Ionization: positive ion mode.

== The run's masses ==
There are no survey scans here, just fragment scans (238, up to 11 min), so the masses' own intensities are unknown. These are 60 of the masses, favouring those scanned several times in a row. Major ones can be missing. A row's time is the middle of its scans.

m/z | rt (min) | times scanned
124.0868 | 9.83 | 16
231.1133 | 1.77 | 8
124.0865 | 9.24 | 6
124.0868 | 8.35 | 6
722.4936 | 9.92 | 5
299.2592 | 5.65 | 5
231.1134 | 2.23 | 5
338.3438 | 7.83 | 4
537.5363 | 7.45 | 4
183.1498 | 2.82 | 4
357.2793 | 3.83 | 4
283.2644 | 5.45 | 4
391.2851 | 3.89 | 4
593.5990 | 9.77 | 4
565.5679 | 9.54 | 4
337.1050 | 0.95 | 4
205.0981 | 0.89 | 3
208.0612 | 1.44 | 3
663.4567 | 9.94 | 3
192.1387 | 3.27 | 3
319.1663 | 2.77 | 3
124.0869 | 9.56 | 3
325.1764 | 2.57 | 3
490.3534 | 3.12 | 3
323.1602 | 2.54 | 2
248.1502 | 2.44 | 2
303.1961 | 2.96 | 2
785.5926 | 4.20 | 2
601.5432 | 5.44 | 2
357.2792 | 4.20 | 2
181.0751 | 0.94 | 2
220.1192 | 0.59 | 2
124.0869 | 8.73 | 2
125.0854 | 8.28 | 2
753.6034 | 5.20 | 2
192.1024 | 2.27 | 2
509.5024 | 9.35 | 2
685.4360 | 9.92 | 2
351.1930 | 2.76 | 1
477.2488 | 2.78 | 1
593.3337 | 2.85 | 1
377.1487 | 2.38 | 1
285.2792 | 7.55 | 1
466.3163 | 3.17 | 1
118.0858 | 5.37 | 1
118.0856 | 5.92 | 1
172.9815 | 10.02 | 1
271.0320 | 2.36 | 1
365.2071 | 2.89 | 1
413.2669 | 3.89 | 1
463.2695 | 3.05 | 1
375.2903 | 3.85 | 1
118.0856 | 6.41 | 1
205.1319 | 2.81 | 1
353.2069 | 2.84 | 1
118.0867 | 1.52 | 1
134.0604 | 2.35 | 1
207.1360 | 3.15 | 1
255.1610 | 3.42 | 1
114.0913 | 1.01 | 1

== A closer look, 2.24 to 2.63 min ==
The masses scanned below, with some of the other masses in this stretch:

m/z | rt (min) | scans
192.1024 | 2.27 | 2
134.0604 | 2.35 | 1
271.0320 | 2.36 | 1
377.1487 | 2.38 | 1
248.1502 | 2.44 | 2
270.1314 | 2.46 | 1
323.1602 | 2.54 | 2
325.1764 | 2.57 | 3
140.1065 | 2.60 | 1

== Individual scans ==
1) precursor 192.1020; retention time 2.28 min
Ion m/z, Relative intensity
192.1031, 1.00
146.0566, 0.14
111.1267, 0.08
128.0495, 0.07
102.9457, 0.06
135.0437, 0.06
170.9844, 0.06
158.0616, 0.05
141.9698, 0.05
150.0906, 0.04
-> Composition C11H14NO2+; not identified further.

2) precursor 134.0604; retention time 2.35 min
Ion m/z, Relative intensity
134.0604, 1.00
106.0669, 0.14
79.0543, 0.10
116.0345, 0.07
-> Tentative composition C8H8NO+.

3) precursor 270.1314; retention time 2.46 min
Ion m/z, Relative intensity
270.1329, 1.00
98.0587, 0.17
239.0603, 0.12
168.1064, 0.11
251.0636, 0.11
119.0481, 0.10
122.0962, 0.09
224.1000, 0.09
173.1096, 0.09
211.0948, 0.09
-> Composition C11H21NNaO5+; not identified further. This ion alone may not settle the call.

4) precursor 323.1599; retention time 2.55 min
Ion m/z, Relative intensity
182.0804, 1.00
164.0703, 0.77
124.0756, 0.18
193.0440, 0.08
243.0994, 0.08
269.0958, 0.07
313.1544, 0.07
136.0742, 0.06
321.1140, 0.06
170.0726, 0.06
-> C16H23N2O5+; most likely C16H22N2O5 as [M+H]+. No structure assigned. A better scan would help confirm this. Confidence 0.72.
Fragment ions: 182.0804 = C9H12NO3+ loss of C7H11NO2; 164.0703 = C9H10NO2+ loss of C7H13NO3; 124.0756 = C7H10NO+ loss of C9H13NO4
Chance of each structure for C16H22N2O5 [M+H]+: 5% CC(C)(C)NC(=O)COC(=O)CN1C(=O)C2CC=CCC2C1=O; 4% CCCCC(=O)NCC(=O)NC(Cc1ccc(O)cc1)C(=O)O (in silico); 3% CCCC(=O)NC(C)C(=O)NC(Cc1ccc(O)cc1)C(=O)O (in silico); 88% something else

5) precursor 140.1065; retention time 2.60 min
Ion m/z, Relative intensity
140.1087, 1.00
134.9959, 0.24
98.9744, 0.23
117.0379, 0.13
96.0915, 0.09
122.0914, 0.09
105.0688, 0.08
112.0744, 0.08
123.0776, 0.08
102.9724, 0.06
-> Precursor loses C2H4 to 112.0744, H2O + NH3 to 105.0688.

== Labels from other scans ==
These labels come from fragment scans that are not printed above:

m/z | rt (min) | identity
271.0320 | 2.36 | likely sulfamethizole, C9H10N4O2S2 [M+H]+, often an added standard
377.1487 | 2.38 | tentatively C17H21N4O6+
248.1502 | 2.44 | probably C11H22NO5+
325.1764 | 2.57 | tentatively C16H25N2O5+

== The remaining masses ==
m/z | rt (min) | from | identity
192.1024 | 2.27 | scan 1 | probably C11H14NO2+
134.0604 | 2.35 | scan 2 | tentatively C8H8NO+
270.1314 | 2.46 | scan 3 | probably C11H21NNaO5+
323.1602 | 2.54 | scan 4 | probably C16H22N2O5 [M+H]+
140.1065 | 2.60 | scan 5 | no label